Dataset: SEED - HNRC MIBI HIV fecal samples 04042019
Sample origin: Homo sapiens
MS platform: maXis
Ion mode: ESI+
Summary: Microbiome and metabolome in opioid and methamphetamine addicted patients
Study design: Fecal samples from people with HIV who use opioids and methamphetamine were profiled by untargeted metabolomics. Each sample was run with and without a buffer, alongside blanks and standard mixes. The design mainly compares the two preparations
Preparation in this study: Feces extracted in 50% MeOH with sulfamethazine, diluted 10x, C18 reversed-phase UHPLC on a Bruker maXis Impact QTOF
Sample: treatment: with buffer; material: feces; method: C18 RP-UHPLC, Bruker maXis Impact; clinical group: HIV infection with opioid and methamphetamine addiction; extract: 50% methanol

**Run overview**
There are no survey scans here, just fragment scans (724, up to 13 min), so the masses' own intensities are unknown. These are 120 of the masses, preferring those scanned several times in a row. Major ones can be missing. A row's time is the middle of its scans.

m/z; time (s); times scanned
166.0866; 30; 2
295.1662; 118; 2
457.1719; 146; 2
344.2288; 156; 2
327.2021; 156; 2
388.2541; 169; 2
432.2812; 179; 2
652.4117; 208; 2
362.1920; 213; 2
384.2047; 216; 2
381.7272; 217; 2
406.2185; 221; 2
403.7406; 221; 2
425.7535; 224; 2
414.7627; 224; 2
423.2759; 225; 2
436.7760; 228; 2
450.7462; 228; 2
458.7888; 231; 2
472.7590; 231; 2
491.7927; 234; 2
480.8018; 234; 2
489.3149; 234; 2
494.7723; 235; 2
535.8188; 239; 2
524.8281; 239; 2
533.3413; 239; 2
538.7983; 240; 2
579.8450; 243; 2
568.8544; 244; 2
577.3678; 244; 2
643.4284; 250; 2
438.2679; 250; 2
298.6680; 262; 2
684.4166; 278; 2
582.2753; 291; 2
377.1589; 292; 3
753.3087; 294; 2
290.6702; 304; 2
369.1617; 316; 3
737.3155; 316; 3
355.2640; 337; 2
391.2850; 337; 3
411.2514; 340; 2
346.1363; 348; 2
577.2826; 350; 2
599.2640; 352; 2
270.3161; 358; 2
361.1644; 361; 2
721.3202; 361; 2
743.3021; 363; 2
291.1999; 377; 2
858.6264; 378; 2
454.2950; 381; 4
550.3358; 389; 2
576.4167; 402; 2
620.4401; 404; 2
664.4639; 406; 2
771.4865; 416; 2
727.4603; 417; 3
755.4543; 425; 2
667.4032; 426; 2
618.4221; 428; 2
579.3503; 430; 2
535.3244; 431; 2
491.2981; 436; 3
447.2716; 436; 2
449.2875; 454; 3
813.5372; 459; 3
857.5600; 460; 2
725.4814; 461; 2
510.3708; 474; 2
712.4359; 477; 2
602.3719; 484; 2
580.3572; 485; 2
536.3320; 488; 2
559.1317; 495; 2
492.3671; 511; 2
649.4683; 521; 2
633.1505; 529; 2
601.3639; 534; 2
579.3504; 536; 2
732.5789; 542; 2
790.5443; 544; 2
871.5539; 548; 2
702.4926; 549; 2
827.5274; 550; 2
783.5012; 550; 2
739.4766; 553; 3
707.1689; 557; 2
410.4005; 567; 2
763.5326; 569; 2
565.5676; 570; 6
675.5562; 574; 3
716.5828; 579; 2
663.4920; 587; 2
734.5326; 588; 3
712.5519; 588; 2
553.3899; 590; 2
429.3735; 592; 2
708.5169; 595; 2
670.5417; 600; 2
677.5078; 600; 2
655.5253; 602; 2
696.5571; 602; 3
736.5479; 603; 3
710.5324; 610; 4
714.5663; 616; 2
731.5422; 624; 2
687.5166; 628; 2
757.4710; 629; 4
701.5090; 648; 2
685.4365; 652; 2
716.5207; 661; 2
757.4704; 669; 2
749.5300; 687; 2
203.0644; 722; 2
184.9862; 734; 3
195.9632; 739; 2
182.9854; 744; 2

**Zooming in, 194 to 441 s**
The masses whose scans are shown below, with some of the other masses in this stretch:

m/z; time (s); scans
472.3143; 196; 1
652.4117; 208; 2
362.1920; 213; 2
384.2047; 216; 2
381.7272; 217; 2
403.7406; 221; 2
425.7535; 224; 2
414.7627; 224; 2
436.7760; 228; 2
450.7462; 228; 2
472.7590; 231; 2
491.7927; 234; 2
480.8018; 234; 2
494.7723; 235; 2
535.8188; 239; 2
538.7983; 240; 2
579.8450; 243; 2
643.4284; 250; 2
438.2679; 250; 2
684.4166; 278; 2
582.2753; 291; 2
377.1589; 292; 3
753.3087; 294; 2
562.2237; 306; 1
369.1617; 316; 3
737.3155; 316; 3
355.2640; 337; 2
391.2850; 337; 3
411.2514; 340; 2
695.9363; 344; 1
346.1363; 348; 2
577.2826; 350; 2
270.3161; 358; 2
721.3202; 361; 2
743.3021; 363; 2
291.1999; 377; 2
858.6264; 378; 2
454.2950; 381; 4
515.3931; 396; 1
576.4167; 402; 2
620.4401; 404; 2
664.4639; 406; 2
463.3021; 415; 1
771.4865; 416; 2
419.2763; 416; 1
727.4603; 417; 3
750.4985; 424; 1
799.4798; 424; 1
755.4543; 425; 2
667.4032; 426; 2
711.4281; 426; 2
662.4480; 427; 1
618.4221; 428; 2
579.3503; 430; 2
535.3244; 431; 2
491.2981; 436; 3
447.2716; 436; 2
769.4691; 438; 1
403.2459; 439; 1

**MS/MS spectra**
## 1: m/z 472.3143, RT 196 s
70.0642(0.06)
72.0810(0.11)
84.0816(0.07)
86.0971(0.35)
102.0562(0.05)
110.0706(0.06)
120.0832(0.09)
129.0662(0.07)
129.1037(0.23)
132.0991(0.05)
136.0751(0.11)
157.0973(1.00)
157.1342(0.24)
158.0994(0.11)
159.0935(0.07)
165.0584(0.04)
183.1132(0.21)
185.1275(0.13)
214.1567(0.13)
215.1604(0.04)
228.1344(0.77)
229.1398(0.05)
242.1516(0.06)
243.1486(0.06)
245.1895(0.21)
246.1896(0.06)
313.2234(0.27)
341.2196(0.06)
Best ion formula, uncertain: C22H42N5O6+. The call may need more than this one scan.
Peak assignments:
- 72.0810 = C4H10N+
- 84.0816 = C5H10N+
- 86.0971 = C5H12N+
- 110.0706 = C5H8N3+
- 129.0662 = C5H9N2O2+
- 136.0751 = C8H10NO+
- 157.0973 = C7H13N2O2+
- 157.1342 = C8H17N2O+
- 183.1132 = C9H15N2O2+
- 228.1344 = C10H18N3O3+
- 313.2234 = C15H29N4O3+
- 341.2196 = C16H29N4O4+

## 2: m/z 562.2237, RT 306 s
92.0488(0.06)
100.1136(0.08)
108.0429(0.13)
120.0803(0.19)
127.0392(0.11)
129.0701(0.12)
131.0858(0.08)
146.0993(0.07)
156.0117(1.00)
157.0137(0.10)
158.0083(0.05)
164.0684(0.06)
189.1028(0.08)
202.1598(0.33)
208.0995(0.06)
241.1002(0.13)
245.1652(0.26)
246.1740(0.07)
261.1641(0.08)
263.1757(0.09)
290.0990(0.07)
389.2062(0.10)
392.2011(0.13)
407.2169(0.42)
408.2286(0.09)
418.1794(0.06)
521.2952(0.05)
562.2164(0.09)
Low-mass fragments fit 131.0858 C10H11+, 129.0701 C10H9+, 127.0392 C6H7O3+, 120.0803 C8H10N+.

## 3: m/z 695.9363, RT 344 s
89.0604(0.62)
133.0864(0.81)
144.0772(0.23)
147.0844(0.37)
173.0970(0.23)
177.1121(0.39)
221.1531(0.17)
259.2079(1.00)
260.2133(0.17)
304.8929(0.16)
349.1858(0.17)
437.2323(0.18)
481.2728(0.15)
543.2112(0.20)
Low-mass fragments fit 144.0772 C5H10N3O2+, 133.0864 C6H13O3+, 89.0604 C4H9O2+.

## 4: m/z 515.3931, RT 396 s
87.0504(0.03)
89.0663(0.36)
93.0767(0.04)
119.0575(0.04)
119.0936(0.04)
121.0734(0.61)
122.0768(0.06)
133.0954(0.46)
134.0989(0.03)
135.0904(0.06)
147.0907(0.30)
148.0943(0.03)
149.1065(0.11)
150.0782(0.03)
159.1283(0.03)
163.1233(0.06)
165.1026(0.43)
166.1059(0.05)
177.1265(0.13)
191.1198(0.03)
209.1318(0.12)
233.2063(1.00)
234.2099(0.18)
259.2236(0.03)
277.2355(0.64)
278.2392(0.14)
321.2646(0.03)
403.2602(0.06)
Low-mass fragments fit 165.1026 C9H13N2O+, 163.1233 C10H15N2+.

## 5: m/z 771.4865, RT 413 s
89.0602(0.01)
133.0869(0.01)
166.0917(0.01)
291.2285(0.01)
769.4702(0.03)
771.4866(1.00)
Best ion formula, uncertain: C39H72NaO13+. Another ion of the same compound would help confirm this.

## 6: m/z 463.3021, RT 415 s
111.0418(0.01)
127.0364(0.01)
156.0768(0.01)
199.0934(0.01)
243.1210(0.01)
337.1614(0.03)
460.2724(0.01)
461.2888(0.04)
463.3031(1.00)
Best ion formula, uncertain: C25H44NaO6+. A better scan would help confirm this.
Peak assignments:
- 111.0418 = C4H8NaO2+
- 127.0364 = C4H8NaO3+
- 243.1210 = C10H20NaO5+
- 337.1614 = C16H26NaO6+
- 463.3031 = C25H44NaO6+ (precursor)

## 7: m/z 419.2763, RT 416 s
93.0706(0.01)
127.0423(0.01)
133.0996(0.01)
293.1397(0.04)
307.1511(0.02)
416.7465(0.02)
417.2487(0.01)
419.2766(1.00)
Best ion formula, uncertain: C23H40NaO5+. A better scan would help confirm this.

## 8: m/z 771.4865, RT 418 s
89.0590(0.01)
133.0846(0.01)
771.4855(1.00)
Best ion formula, uncertain: C39H72NaO13+. Another ion of the same compound would help confirm this.
Peak assignments:
- 89.0590 = C4H9O2+
- 771.4855 = C39H72NaO13+ (precursor)

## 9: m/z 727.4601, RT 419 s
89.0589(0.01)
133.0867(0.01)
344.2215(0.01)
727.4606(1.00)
Tentatively CCCCCCCCCc1ccc(OCCOCCOCCOCCOCCOCCOCCOCCOCCOCCOCCO)cc1 (C37H68O12, [M+Na]+). Another ion of the same compound would help confirm this.
Peak assignments:
- 133.0867 = C6H13O3+
- 727.4606 = C37H68NaO12+ (precursor)

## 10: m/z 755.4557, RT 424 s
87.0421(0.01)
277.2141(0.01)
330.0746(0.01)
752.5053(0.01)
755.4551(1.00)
The ion is C38H68NaO13+. Another ion of the same compound would help confirm this.

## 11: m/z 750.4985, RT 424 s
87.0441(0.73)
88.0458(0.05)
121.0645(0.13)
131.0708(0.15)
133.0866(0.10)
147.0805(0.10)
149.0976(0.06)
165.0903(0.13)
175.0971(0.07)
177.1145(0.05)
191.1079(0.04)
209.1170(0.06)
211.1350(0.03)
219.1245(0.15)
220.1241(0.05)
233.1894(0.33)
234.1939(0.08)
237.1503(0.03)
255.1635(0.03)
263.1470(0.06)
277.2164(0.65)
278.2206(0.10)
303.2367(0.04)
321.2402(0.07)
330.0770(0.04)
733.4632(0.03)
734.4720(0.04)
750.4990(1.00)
[M+NH4]+ of C38H68O13; a weak lead is CCCCCCCCc1ccc(OCCOCCOCCOCCOCCOCCOCCOCCOCCOCCOCCOC(C)=O)cc1 or something close to it.
Peak assignments:
- 87.0441 = C4H7O2+
- 121.0645 = C8H9O+
- 131.0708 = C6H11O3+
- 133.0866 = C6H13O3+
- 147.0805 = C10H11O+
- 175.0971 = C8H15O4+
- 191.1079 = C12H15O2+
- 209.1170 = C12H17O3+
- 237.1503 = C14H21O3+
- 277.2164 = C18H29O2+
- 734.4720 = C37H68NO13+
- 750.4990 = C38H72NO13+ (precursor)

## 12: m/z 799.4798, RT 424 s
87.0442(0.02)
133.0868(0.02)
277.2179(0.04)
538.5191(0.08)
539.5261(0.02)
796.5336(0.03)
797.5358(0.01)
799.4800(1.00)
Best ion formula, uncertain: C40H72NaO14+. Another ion of the same compound would help confirm this.

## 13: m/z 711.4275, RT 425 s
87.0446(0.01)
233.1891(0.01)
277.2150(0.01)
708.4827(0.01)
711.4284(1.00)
Best ion formula, uncertain: C36H64NaO12+.
Peak assignments:
- 87.0446 = C4H7O2+
- 233.1891 = C14H26NaO+
- 277.2150 = C16H30NaO2+
- 711.4284 = C36H64NaO12+ (precursor)
Possible structures for C36H64O12 [M+Na]+ (probability):
- CCCCCCCCc1ccc(OCCOCCOCCOCCOCCOCCOCCOCCOCCOCCOC(C)=O)cc1 (41%)
- none of these (59%)

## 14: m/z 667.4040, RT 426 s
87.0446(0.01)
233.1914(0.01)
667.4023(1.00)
[M+Na]+ of C34H60O11; a weak lead is CCCCCCCCc1ccc(OCCOCCOCCOCCOCCOCCOCCOCCOCCOC(C)=O)cc1 or something close to it. Another ion of the same compound would help confirm this.
Peak assignments:
- 87.0446 = C4H7O2+
- 233.1914 = C16H25O+
- 667.4023 = C34H60NaO11+ (precursor)

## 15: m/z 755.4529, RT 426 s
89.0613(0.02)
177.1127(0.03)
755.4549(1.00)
Appears at about the same time as scan 11, and the two masses fit one molecule, C38H68O13, as [M+NH4]+ there and [M+Na]+ here. So this ion is probably C38H68NaO13+.
Peak assignments:
- 177.1127 = C8H17O4+
- 755.4549 = C38H68NaO13+ (precursor)

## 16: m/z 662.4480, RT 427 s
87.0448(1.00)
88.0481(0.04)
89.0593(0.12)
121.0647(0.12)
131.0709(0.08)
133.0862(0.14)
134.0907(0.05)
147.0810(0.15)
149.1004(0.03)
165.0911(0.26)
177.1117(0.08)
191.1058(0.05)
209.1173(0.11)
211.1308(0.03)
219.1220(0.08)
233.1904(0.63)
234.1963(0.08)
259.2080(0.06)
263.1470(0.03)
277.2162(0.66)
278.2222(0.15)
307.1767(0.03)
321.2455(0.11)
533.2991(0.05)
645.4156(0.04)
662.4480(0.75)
Elutes with scan 14, and together they fit one molecule, C34H60O11, as [M+Na]+ there and [M+NH4]+ here. [M+NH4]+ of C34H60O11; a weak lead is CCCCCCCCc1ccc(OCCOCCOCCOCCOCCOCCOCCOCCOCCOC(C)=O)cc1 or something close to it.
Peak assignments:
- 87.0448 = C4H7O2+
- 89.0593 = C4H9O2+
- 121.0647 = C8H9O+
- 131.0709 = C6H11O3+
- 133.0862 = C6H13O3+
- 147.0810 = C10H11O+
- 165.0911 = C10H13O2+
- 177.1117 = C8H17O4+
- 209.1173 = C12H17O3+
- 233.1904 = C16H25O+
- 277.2162 = C18H29O2+
- 321.2455 = C23H31N+•
- 533.2991 = C26H45O11+
- 662.4480 = C34H64NO11+ (precursor)
Possible structures for C34H60O11 [M+NH4]+ (probability):
- CCCCCCCCc1ccc(OCCOCCOCCOCCOCCOCCOCCOCCOCCOC(C)=O)cc1 (22%)
- CC(=O)OCCOCCOCCOCCOCCOCCOCCOCCOCCOc1ccc(C(C)(C)CC(C)(C)C)cc1 (in silico) (6%)
- none of these (72%)

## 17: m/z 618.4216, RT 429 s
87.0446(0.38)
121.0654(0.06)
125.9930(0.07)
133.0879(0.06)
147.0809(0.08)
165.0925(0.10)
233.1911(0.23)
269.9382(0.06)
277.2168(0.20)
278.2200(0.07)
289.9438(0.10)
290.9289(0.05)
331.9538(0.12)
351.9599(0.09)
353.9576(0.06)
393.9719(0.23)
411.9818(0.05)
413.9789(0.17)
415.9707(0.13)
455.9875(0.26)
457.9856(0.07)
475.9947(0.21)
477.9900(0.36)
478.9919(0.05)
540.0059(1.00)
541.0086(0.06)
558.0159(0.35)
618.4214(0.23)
The ion is C32H60NO10+. Much of the strong signal is not assigned to this ion.

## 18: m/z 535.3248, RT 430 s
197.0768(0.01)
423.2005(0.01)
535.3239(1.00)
Best ion formula, uncertain: C28H48NaO8+. A better scan would help confirm this.

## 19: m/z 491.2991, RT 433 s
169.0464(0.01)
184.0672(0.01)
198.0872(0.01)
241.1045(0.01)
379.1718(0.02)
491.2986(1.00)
C26H44NaO7+; most likely C26H44O7 as [M+Na]+. No structure assigned.
Peak assignments:
- 241.1045 = C10H18NaO5+
- 379.1718 = C18H28NaO7+
- 491.2986 = C26H44NaO7+ (precursor)

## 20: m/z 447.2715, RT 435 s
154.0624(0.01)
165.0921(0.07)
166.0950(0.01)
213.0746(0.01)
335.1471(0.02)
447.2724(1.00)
C24H40NaO6+; most likely C24H40O6 as [M+Na]+. No structure assigned. A better scan would help confirm this.
Peak assignments:
- 154.0624 = C8H10O3+•
- 165.0921 = C10H13O2+
- 213.0746 = C8H14NaO5+
- 335.1471 = C16H24NaO6+
- 447.2724 = C24H40NaO6+ (precursor)

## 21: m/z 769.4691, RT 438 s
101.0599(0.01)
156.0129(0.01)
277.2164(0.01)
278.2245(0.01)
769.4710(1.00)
Best ion formula, uncertain: C39H70NaO13+. Another ion of the same compound would help confirm this.
Peak assignments:
- 101.0599 = C5H9O2+
- 277.2164 = C18H29O2+
- 278.2245 = C18H30O2+•
- 769.4710 = C39H70NaO13+ (precursor)

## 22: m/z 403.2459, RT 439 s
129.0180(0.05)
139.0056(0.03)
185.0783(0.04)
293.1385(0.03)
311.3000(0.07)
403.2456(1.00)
Best ion formula, uncertain: C22H36NaO5+.

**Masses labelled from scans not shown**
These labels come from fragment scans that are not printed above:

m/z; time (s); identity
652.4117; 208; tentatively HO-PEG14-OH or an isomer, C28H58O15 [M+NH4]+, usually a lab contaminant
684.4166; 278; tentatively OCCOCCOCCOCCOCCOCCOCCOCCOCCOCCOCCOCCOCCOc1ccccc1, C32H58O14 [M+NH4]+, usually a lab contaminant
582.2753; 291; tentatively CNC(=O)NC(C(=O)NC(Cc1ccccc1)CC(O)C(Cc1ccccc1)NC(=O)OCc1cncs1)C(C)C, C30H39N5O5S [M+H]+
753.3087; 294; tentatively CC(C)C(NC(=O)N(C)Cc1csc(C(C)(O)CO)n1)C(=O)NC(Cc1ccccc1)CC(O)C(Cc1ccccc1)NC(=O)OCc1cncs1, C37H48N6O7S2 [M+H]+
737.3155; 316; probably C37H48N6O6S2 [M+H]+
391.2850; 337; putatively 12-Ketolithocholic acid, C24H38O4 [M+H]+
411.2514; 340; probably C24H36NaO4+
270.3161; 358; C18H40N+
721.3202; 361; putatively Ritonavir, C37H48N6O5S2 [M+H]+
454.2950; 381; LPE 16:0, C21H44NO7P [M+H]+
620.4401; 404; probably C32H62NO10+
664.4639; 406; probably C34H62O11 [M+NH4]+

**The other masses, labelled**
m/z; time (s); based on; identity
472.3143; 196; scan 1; tentatively C22H42N5O6+
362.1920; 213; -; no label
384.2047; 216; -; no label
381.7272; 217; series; probably an ethoxylated polymer, one of a series 44.026 Da apart in neutral mass
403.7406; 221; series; probably an ethoxylated polymer, one of a series 44.026 Da apart in neutral mass
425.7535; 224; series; probably an ethoxylated polymer, one of a series 44.026 Da apart in neutral mass
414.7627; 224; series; probably an ethoxylated polymer, one of a series 44.026 Da apart in neutral mass
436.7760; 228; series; probably an ethoxylated polymer, one of a series 44.026 Da apart in neutral mass
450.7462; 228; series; probably an ethoxylated polymer, one of a series 44.026 Da apart in neutral mass
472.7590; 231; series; probably an ethoxylated polymer, one of a series 44.026 Da apart in neutral mass
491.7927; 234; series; probably an ethoxylated polymer, one of a series 44.026 Da apart in neutral mass
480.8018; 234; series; probably an ethoxylated polymer, one of a series 44.026 Da apart in neutral mass
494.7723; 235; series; probably an ethoxylated polymer, one of a series 44.026 Da apart in neutral mass
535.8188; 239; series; probably an ethoxylated polymer, one of a series 44.026 Da apart in neutral mass
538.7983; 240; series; probably an ethoxylated polymer, one of a series 44.026 Da apart in neutral mass
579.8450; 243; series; probably an ethoxylated polymer, one of a series 44.026 Da apart in neutral mass
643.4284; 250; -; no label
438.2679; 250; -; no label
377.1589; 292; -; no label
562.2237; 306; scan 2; no label
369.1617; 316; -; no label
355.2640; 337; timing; probably [M+H-2H2O]+ of the molecule that gives 391.2850 (putatively 12-Ketolithocholic acid)
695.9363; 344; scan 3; no label
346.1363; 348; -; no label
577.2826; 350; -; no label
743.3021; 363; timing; probably [M+Na]+ of the molecule that gives 721.3202 (putatively Ritonavir)
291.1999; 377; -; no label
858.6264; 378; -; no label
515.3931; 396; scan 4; no label
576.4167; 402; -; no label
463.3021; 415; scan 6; tentatively C25H44NaO6+
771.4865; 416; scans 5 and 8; tentatively C39H72NaO13+
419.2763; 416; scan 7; tentatively C23H40NaO5+
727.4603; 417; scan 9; tentatively CCCCCCCCCc1ccc(OCCOCCOCCOCCOCCOCCOCCOCCOCCOCCOCCO)cc1, C37H68O12 [M+Na]+, usually a lab contaminant
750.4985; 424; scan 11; tentatively CCCCCCCCc1ccc(OCCOCCOCCOCCOCCOCCOCCOCCOCCOCCOCCOC(C)=O)cc1 or an isomer, C38H68O13 [M+NH4]+, usually a lab contaminant
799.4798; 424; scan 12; tentatively C40H72NaO14+
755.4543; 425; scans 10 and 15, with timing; probably [M+Na]+ of the molecule that gives 750.4985 (C38H68O13), usually a lab contaminant
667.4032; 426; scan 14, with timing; probably [M+Na]+ of the molecule that gives 662.4480 (C34H60O11), usually a lab contaminant
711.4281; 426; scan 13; tentatively C36H64NaO12+
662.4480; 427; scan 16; tentatively CCCCCCCCc1ccc(OCCOCCOCCOCCOCCOCCOCCOCCOCCOC(C)=O)cc1 or an isomer, C34H60O11 [M+NH4]+, usually a lab contaminant
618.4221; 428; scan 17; probably C32H60NO10+ (the spectrum may be mixed)
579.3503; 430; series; probably an ethoxylated polymer, one of a series 44.026 Da apart in neutral mass
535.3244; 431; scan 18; tentatively C28H48NaO8+, in a PEG-type series, so probably a contaminant
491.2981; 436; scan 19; probably C26H44O7 [M+Na]+, in a PEG-type series, so probably a contaminant
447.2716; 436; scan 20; probably C24H40O6 [M+Na]+, in a PEG-type series, so probably a contaminant
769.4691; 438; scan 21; tentatively C39H70NaO13+
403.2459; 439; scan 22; tentatively C22H36NaO5+, in a PEG-type series, so probably a contaminant

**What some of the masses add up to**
- At 337 s, 2 masses probably come from one molecule, putatively 12-Ketolithocholic acid (C24H38O4): 391.2850 [M+H]+ and 355.2640 [M+H-2H2O]+.
- At 361 s, 2 masses probably come from one molecule, putatively Ritonavir (C37H48N6O5S2): 721.3202 [M+H]+ and 743.3021 [M+Na]+.
- At 424 s, 2 masses probably come from one molecule, tentatively CCCCCCCCc1ccc(OCCOCCOCCOCCOCCOCCOCCOCCOCCOCCOCCOC(C)=O)cc1 or an isomer (C38H68O13), usually a lab contaminant: 750.4985 [M+NH4]+ and 755.4543 [M+Na]+.
- At 427 s, 2 masses probably come from one molecule, tentatively CCCCCCCCc1ccc(OCCOCCOCCOCCOCCOCCOCCOCCOCCOC(C)=O)cc1 or an isomer (C34H60O11), usually a lab contaminant: 662.4480 [M+NH4]+ and 667.4032 [M+Na]+.